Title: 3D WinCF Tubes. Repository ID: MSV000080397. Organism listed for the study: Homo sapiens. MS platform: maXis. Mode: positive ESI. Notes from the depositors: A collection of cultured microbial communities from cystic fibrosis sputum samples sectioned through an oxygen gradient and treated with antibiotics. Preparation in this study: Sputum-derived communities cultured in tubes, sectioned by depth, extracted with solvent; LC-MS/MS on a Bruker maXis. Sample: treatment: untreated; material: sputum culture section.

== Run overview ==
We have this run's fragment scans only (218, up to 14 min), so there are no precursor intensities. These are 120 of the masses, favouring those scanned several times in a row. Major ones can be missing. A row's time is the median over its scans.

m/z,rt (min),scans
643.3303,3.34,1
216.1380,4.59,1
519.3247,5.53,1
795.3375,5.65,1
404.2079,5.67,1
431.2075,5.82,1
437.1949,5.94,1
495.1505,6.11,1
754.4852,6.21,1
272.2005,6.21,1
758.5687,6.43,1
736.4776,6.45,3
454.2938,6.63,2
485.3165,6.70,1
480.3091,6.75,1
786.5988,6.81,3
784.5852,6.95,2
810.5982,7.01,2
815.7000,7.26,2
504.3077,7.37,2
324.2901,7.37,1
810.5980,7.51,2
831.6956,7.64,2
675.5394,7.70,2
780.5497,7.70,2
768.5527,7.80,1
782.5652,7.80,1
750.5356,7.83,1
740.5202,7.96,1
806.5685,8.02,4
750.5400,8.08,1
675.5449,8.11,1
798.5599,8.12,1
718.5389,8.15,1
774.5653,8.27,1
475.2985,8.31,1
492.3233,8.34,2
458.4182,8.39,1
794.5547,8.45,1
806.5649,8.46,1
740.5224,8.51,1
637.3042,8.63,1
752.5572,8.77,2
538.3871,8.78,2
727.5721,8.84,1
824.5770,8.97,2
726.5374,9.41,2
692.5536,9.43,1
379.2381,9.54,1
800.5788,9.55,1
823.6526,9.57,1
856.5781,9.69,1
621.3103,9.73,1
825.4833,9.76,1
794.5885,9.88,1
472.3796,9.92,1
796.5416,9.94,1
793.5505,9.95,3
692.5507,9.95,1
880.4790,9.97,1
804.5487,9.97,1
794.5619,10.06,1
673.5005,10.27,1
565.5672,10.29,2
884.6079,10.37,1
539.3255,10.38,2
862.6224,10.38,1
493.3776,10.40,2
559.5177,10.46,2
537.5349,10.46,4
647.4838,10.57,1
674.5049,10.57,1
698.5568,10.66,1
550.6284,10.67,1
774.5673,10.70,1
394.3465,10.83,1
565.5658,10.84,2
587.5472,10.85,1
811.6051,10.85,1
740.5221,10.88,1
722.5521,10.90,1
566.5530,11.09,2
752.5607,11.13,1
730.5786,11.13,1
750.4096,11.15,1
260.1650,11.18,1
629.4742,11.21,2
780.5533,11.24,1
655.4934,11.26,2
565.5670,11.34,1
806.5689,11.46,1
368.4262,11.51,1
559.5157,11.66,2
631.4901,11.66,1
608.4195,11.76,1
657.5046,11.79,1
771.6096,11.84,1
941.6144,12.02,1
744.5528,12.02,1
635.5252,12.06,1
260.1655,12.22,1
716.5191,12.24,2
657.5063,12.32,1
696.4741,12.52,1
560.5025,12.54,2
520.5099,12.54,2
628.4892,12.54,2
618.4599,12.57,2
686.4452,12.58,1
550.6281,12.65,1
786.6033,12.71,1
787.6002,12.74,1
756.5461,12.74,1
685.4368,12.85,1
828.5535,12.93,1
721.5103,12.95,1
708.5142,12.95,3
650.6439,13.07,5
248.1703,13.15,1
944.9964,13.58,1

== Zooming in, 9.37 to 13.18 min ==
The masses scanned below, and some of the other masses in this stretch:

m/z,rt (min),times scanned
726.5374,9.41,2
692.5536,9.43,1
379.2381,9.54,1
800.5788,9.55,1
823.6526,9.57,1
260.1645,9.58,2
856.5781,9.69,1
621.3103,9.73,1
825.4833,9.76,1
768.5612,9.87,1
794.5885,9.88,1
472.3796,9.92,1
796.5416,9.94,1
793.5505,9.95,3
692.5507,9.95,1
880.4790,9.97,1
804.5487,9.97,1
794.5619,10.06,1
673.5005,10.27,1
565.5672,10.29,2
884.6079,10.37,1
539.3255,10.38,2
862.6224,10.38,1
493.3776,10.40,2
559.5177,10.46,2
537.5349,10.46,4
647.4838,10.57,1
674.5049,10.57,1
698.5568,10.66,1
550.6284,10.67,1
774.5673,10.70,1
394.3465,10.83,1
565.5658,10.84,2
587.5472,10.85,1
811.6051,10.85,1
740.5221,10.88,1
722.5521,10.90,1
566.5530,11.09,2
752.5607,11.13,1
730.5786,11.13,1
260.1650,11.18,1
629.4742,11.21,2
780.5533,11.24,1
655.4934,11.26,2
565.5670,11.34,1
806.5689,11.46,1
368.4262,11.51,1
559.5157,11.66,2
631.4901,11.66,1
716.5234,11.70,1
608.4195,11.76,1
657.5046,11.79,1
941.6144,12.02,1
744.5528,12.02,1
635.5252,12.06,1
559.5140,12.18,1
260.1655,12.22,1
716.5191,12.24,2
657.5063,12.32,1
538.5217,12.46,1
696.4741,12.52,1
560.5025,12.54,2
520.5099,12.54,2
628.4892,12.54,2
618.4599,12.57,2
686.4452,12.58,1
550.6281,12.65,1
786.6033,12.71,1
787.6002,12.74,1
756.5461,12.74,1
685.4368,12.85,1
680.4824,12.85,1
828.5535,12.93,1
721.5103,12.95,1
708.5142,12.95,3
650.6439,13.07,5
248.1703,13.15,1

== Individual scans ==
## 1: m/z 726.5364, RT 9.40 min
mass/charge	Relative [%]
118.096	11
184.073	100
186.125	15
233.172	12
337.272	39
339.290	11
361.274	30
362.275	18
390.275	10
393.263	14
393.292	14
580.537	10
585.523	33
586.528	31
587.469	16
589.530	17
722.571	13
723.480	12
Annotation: Ion formula probably C41H77NO7P+. A better scan would help confirm this. (p = 0.62).
Annotated peaks: 589.530 = C35H74O4P+ | 586.528 = C35H73NO3P+ | 585.523 = C39H69O3+ | 361.274 = C23H37O3+ | 339.290 = C21H39O3+ | 337.272 = C21H37O3+ | 233.172 = C12H25O4+

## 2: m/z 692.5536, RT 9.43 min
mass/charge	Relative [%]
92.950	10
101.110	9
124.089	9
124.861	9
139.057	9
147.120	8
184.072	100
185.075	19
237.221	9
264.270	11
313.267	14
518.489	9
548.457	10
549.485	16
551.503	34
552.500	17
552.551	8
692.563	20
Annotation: A weak lead: PC O-30:0, C38H78NO7P, [M+H]+. (p = 0.57).
Annotated peaks: 692.563 = C38H79NO7P+ (precursor) | 552.500 = C34H66NO4+ | 551.503 = C35H67O4+ | 549.485 = C35H65O4+ | 264.270 = C18H34N+ | 237.221 = C16H29O+

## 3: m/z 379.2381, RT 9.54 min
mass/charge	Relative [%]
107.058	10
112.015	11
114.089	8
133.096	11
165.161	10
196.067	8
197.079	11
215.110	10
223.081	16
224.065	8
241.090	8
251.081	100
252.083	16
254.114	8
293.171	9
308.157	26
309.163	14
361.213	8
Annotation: Ion C24H31N2O2+, likely [M+H]+ of C24H30N2O2; structure open. (p = 0.81).
Annotated peaks: 251.081 = C15H11N2O2+ | 133.096 = C5H13N2O2+
Candidates for C24H30N2O2 [M+H]+, with the chance of each: 1,4-bis(pentylamino)anthracene-9,10-dione, CCCCCNc1ccc(NCCCCC)c2c1C(=O)c1ccccc1C2=O: 0.19 | CCCCCNc1ccc(NCCC(C)C)c2c1C(=O)c1ccccc1C2=O (in silico): 0.05 | CCCCNc1ccc(N(C)CCC(C)C)c2c1C(=O)c1ccccc1C2=O (in silico): 0.03 | none of these: 0.73

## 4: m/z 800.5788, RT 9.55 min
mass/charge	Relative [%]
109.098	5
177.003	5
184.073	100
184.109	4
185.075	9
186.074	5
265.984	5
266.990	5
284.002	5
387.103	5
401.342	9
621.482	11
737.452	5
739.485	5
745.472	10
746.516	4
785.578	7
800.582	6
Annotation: Ion C44H83NO9P+, likely [M+H]+ of C44H82NO9P; structure open. (p = 0.81). Class: Glycerophospholipids.
Annotated peaks: 800.582 = C44H83NO9P+ (precursor) | 401.342 = C27H45O2+ | 186.074 = C8H12NO4+ | 184.109 = C6H19NO3P+

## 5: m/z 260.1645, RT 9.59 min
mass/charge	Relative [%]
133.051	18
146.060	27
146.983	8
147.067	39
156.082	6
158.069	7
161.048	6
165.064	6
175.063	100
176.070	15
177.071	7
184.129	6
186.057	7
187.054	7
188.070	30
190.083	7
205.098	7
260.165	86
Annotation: Ion C16H22NO2+, likely [M+H]+ of C16H21NO2; structure open. (p = 0.73).
Annotated peaks: 260.165 = C16H22NO2+ (precursor) | 188.070 = C11H10NO2+ | 176.070 = C10H10NO2+ | 146.060 = C9H8NO+
Candidates for C16H21NO2 [M+H]+, with the chance of each: 2-heptyl-3-hydroxy-4(1H)-Quinolone, CCCCCCCc1nc2ccccc2c(O)c1O: 0.18 | none of these: 0.82

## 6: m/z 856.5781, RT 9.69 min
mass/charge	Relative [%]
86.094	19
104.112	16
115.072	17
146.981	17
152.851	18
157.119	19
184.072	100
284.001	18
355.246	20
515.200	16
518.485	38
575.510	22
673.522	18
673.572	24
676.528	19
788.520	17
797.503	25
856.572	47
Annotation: Ion formula probably C48H84NNaO8P+. This ion alone may not settle the call. (p = 0.83).
Annotated peaks: 856.572 = C48H84NNaO8P+ (precursor) | 797.503 = C45H75NaO8P+ | 146.981 = C2H5NaO4P+

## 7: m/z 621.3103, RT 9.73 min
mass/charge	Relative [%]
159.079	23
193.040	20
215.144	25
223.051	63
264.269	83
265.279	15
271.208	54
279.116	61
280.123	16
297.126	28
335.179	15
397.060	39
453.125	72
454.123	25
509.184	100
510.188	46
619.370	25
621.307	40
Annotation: Ion C33H51O7P2+, likely [M+H]+ of C33H50O7P2; structure open. (p = 0.92).
Annotated peaks: 621.307 = C33H51O7P2+ (precursor) | 509.184 = C25H35O7P2+ | 397.060 = C17H19O7P2+ | 279.116 = C22H15+ | 215.144 = C15H19O+ | 159.079 = C11H11O+
Candidates for C33H50O7P2 [M+H]+, with the chance of each: CC(C)(C)c1ccc(OP2OCC3(CO2)COP(=O)(Oc2ccc(C(C)(C)C)cc2C(C)(C)C)OC3)c(C(C)(C)C)c1: 0.45 | none of these: 0.55

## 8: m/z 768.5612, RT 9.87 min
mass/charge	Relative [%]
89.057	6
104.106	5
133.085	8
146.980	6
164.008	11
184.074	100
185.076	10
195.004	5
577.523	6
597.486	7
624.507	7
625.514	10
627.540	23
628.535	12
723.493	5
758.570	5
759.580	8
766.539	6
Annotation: Precursor loses C2H8NO4P to 627.540. Low-mass fragments fit 104.106 C5H14NO+.

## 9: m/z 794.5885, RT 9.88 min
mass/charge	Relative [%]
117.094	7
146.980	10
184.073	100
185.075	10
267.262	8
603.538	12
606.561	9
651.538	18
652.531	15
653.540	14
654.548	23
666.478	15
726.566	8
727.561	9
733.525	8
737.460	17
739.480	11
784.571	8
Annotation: Ion formula probably C42H85NO10P+. (p = 0.55).
Annotated peaks: 726.566 = C38H81NO9P+ | 653.540 = C36H78O7P+ | 606.561 = C35H77NO4P+ | 603.538 = C39H71O4+

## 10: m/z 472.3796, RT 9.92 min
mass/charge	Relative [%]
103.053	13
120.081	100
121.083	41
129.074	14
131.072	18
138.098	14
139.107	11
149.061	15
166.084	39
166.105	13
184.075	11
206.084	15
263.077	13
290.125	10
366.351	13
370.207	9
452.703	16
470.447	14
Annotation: Ion formula probably C30H50NO3+. A better scan would help confirm this.

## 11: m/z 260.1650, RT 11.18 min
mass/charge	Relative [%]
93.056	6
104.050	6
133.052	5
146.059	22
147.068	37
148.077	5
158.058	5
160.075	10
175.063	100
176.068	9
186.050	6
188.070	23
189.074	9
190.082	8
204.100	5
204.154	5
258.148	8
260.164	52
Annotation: Ion C16H22NO2+, likely [M+H]+ of C16H21NO2; structure open. (p = 0.75).
Annotated peaks: 260.164 = C16H22NO2+ (precursor) | 204.100 = C12H14NO2+ | 188.070 = C11H10NO2+ | 160.075 = C10H10NO+ | 158.058 = C10H8NO+ | 146.059 = C9H8NO+ | 104.050 = C7H6N+
Candidates for C16H21NO2 [M+H]+, with the chance of each: 2-heptyl-3-hydroxy-4(1H)-Quinolone, CCCCCCCc1nc2ccccc2c(O)c1O: 0.18 | none of these: 0.82

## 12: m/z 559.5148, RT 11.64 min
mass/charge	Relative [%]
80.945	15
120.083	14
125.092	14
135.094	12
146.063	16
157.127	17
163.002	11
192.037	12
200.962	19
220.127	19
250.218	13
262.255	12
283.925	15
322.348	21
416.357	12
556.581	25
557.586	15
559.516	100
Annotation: Ion formula probably C34H68N2NaO2+. This ion alone may not settle the call.

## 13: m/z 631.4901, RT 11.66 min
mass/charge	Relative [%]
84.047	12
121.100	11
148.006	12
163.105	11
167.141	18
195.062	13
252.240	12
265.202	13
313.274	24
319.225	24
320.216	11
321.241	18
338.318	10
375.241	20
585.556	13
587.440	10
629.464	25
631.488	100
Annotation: Ion formula probably C39H67O6+. A better scan would help confirm this.

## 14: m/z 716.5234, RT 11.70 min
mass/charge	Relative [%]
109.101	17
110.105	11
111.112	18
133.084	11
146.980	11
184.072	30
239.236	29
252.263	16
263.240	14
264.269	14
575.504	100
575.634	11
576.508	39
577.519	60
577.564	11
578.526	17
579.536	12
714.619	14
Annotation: Ion formula probably C39H75NO8P+. (p = 0.90). Class: Glycerophospholipids.
Annotated peaks: 579.536 = C37H71O4+ | 577.519 = C37H69O4+ | 575.504 = C37H67O4+ | 264.269 = C18H34N+ | 239.236 = C16H31O+ | 109.101 = C8H13+

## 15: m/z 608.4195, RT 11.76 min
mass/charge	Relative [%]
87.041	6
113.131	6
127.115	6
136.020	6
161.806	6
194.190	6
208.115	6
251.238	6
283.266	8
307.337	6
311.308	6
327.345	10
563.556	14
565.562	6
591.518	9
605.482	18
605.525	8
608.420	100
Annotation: Ion formula probably C38H55N3NaO2+. This ion alone may not settle the call.

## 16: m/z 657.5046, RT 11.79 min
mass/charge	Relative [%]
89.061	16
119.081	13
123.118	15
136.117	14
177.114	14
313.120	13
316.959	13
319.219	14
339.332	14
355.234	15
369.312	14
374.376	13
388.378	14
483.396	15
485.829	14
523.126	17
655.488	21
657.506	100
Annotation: Ion formula probably C39H70NaO6+. This ion alone may not settle the call.

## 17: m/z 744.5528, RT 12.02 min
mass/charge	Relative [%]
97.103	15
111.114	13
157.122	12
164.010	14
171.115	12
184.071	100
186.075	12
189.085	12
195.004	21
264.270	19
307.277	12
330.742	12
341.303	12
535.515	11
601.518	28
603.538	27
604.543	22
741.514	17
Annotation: Ion formula probably C41H79NO8P+. (p = 0.74).
Annotated peaks: 604.543 = C35H75NO4P+ | 603.538 = C39H71O4+ | 601.518 = C39H69O4+ | 341.303 = C21H41O3+ | 264.270 = C18H34N+ | 195.004 = C5H8O6P+ | 171.115 = C13H15+ | 164.010 = C4H7NO4P+ | 157.122 = C9H17O2+

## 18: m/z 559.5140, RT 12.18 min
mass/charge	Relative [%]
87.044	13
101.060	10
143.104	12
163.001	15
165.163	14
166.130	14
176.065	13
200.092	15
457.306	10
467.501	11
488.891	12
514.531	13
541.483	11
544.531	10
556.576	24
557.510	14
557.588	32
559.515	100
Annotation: Low-mass fragments fit 165.163 C12H21+, 87.044 C4H7O2+.

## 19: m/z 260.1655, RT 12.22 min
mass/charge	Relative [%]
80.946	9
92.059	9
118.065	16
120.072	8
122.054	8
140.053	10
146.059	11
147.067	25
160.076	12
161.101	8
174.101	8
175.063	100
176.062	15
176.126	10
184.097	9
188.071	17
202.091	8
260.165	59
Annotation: Ion C16H22NO2+, likely [M+H]+ of C16H21NO2; structure open. (p = 0.97). Class: Quinolines and derivatives.
Annotated peaks: 260.165 = C16H22NO2+ (precursor) | 188.071 = C11H10NO2+ | 160.076 = C10H10NO+ | 146.059 = C9H8NO+ | 118.065 = C8H8N+
Candidates for C16H21NO2 [M+H]+, with the chance of each: 2-heptyl-3-hydroxy-4(1H)-Quinolone, CCCCCCCc1nc2ccccc2c(O)c1O: 0.31 | none of these: 0.69

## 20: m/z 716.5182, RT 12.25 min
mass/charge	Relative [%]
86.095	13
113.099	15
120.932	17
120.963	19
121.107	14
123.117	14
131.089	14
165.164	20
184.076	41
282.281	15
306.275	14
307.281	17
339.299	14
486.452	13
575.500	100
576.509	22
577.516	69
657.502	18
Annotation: Ion formula probably C39H75NO8P+. (p = 0.74). Class: Glycerophospholipids.
Annotated peaks: 577.516 = C37H69O4+ | 576.509 = C33H71NO4P+ | 575.500 = C37H67O4+ | 486.452 = C29H60NO4+ | 165.164 = C12H21+ | 123.117 = C9H15+ | 86.095 = C5H12N+

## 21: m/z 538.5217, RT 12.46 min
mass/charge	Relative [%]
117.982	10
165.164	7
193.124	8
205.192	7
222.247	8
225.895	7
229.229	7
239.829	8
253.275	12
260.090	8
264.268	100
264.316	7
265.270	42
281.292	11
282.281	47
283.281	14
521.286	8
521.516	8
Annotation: [M+H]+ of Cer 18:1;O2/16:0, C34H67NO3 (rule-based lipid annotation). Double-bond positions are not determined.
Annotated peaks: 264.268 = C18H34N+ | 165.164 = C12H21+

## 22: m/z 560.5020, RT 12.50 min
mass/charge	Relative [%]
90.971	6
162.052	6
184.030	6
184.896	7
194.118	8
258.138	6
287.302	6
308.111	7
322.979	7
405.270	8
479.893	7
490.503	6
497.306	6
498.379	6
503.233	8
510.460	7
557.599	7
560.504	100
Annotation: Appears at about the same time as scan 21, and together they fit one molecule, C34H67NO3, as [M+H]+ there and [M+Na]+ here. So this ion is probably C34H67NNaO3+.

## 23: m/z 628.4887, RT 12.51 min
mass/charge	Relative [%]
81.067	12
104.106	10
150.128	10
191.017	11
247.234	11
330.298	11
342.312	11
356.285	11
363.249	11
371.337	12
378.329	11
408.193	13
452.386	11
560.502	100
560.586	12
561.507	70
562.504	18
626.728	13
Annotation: Low-mass fragments fit 150.128 C10H16N+, 104.106 C5H14NO+.

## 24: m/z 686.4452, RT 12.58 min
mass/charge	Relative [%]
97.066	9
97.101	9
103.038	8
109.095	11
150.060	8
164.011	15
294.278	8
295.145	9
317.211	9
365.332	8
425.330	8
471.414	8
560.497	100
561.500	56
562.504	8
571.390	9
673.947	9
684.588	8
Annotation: Low-mass fragments fit 103.038 C4H7O3+, 97.101 C7H13+, 97.066 C6H9O+.

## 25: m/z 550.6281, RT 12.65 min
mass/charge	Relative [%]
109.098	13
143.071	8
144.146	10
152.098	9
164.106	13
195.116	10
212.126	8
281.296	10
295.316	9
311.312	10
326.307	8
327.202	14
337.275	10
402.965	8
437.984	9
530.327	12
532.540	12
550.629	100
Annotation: Ion formula probably C38H80N+.

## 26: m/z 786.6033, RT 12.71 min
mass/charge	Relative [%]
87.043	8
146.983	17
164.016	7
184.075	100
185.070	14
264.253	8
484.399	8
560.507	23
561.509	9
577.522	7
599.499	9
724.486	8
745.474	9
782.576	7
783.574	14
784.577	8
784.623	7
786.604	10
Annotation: Ion formula probably C44H85NO8P+. (p = 0.74).
Annotated peaks: 786.604 = C44H85NO8P+ (precursor) | 484.399 = C28H54NO5+ | 146.983 = C4H4O4P+ | 87.043 = C4H7O2+

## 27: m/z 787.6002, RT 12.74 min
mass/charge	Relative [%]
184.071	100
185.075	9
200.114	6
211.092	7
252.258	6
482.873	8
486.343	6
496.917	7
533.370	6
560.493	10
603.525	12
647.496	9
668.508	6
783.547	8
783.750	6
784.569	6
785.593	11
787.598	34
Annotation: Ion formula probably C44H85NO8P+. The selected precursor is its M+1 isotope peak. (p = 0.70)

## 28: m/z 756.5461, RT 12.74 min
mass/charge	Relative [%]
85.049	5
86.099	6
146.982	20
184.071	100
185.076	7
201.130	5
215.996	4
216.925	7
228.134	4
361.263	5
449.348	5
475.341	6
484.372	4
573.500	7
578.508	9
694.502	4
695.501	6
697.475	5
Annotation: A weak lead: PC 34:3, C42H78NO8P, [M+H]+. A better scan would help confirm this. (p = 0.67).
Annotated peaks: 697.475 = C39H70O8P+ | 695.501 = C40H72O7P+ | 484.372 = C24H55NO6P+ | 475.341 = C29H47O5+ | 228.134 = C8H23NO4P+

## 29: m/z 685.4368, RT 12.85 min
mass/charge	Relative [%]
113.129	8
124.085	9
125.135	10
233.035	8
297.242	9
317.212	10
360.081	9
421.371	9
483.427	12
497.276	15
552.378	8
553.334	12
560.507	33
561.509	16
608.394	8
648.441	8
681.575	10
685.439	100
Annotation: Ion formula C42H63NaO4P+; adduct and structure open. This ion alone may not settle the call.

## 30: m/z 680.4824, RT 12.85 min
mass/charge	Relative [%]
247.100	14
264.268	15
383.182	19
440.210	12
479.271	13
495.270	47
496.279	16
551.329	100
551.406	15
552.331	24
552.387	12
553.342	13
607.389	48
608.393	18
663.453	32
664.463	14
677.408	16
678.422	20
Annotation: Likely Tris(2,4-di-tert-butylphenyl)phosphate, CC(C)(C)c1ccc(OP(=O)(Oc2ccc(C(C)(C)C)cc2C(C)(C)C)Oc2ccc(C(C)(C)C)cc2C(C)(C)C)c(C(C)(C)C)c1 (C42H63O4P, [M+NH4]+). (p = 0.75). Class: Organic phosphoric acids and derivatives. A better scan would help confirm this.
Annotated peaks: 663.453 = C42H64O4P+ | 607.389 = C38H56O4P+ | 553.342 = C34H50O4P+ | 551.329 = C34H48O4P+ | 479.271 = C30H40O3P+ | 264.268 = C18H34N+
Candidates for C42H63O4P [M+NH4]+, with the chance of each: Tris(2,4-di-tert-butylphenyl)phosphate, CC(C)(C)c1ccc(OP(=O)(Oc2ccc(C(C)(C)C)cc2C(C)(C)C)Oc2ccc(C(C)(C)C)cc2C(C)(C)C)c(C(C)(C)C)c1: 0.75 | none of these: 0.25

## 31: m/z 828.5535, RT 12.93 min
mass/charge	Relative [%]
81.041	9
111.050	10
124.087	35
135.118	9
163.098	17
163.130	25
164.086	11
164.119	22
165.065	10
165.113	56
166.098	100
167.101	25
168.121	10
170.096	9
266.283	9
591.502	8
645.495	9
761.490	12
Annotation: A weak lead: PC 38:6, C46H80NO8P, [M+Na]+. This ion alone may not settle the call. (p = 0.58).
Annotated peaks: 266.283 = C18H36N+ | 170.096 = C12H12N+

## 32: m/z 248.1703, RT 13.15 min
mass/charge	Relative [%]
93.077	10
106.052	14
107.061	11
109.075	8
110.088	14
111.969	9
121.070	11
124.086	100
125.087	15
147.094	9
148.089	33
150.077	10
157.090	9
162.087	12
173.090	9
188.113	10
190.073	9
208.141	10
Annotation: Ion formula probably C12H19N6+. The selected precursor is its M+1 isotope peak. (p = 0.56)

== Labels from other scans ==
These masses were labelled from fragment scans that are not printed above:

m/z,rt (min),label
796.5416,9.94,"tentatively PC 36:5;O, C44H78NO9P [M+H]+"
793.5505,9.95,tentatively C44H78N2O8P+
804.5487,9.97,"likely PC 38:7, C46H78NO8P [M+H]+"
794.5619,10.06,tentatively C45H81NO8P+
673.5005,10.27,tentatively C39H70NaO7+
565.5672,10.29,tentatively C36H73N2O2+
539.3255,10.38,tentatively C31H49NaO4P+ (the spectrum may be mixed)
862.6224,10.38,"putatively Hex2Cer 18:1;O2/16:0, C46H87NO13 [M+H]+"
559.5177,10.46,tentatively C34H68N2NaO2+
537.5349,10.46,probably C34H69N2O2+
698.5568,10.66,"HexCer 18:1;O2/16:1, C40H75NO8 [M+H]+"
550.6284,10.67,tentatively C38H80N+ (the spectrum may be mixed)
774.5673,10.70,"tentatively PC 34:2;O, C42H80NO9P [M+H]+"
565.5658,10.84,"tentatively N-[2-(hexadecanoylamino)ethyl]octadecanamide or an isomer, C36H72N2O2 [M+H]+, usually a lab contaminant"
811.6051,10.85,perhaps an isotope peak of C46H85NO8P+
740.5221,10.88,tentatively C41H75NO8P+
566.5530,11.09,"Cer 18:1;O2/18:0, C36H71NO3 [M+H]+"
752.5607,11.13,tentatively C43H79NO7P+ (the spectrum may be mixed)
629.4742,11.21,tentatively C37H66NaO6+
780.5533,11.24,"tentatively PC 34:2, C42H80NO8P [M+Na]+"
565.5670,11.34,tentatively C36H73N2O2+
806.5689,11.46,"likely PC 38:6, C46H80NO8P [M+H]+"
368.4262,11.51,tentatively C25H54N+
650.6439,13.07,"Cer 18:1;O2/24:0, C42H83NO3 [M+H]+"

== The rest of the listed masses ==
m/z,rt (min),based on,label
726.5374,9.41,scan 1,tentatively C41H77NO7P+
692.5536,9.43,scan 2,"tentatively PC O-30:0, C38H78NO7P [M+H]+"
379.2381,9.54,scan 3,probably C24H30N2O2 [M+H]+
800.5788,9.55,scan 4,probably C44H82NO9P [M+H]+
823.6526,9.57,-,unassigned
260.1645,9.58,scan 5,probably C16H21NO2 [M+H]+
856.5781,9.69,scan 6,tentatively C48H84NNaO8P+
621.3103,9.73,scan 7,probably C33H50O7P2 [M+H]+
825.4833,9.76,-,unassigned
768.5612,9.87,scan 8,unassigned
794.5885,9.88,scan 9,tentatively C42H85NO10P+
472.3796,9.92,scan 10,tentatively C30H50NO3+
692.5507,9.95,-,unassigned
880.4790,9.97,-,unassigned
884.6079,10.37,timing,probably [M+Na]+ of the molecule that gives 862.6224 (putatively Hex2Cer 18:1;O2/16:0)
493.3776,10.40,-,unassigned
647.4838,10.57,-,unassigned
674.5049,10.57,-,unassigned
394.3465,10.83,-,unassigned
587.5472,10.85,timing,"probably [M+Na]+ of the molecule that gives 565.5658 (tentatively N-[2-(hexadecanoylamino)ethyl]octadecanamide or an isomer), usually a lab contaminant"
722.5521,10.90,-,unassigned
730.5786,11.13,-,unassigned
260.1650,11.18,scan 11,probably C16H21NO2 [M+H]+
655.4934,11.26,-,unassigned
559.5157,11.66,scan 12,tentatively C34H68N2NaO2+
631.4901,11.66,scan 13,tentatively C39H67O6+
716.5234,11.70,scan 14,tentatively C39H75NO8P+
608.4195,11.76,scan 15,tentatively C38H55N3NaO2+
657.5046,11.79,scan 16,tentatively C39H70NaO6+
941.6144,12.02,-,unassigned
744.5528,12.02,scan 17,tentatively C41H79NO8P+
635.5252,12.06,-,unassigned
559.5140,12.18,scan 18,unassigned
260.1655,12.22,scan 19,probably C16H21NO2 [M+H]+
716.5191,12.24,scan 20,tentatively C39H75NO8P+
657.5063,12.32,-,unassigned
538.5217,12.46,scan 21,"Cer 18:1;O2/16:0, C34H67NO3 [M+H]+"
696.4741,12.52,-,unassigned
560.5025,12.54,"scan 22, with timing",probably [M+Na]+ of the molecule that gives 538.5217 (Cer 18:1;O2/16:0)
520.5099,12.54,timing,probably [M+H-H2O]+ of the molecule that gives 538.5217 (Cer 18:1;O2/16:0)
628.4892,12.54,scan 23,unassigned
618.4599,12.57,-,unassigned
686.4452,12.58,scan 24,unassigned
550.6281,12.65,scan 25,tentatively C38H80N+
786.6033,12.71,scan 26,tentatively C44H85NO8P+
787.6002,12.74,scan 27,perhaps an isotope peak of C44H85NO8P+
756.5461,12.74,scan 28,"tentatively PC 34:3, C42H78NO8P [M+H]+"
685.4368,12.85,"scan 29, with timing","probably [M+Na]+ of the molecule that gives 680.4824 (likely Tris(2,4-di-tert-butylphenyl)phosphate), usually a lab contaminant"
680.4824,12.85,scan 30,"likely Tris(2,4-di-tert-butylphenyl)phosphate, C42H63O4P [M+NH4]+, usually a lab contaminant"
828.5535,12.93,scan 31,"tentatively PC 38:6, C46H80NO8P [M+Na]+"
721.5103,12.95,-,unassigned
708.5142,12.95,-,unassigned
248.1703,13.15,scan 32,perhaps an isotope peak of C12H19N6+

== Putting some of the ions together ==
- At 10.38 min, 2 masses probably come from one molecule, putatively Hex2Cer 18:1;O2/16:0 (C46H87NO13): 862.6224 [M+H]+ and 884.6079 [M+Na]+.
- At 10.84 min, 2 masses probably come from one molecule, tentatively N-[2-(hexadecanoylamino)ethyl]octadecanamide or an isomer (C36H72N2O2), usually a lab contaminant: 565.5658 [M+H]+ and 587.5472 [M+Na]+.
- At 12.46 min, 3 masses probably come from one molecule, Cer 18:1;O2/16:0 (C34H67NO3): 538.5217 [M+H]+, 560.5025 [M+Na]+ and 520.5099 [M+H-H2O]+.
- At 12.85 min, 2 masses probably come from one molecule, likely Tris(2,4-di-tert-butylphenyl)phosphate (C42H63O4P), usually a lab contaminant: 680.4824 [M+NH4]+ and 685.4368 [M+Na]+.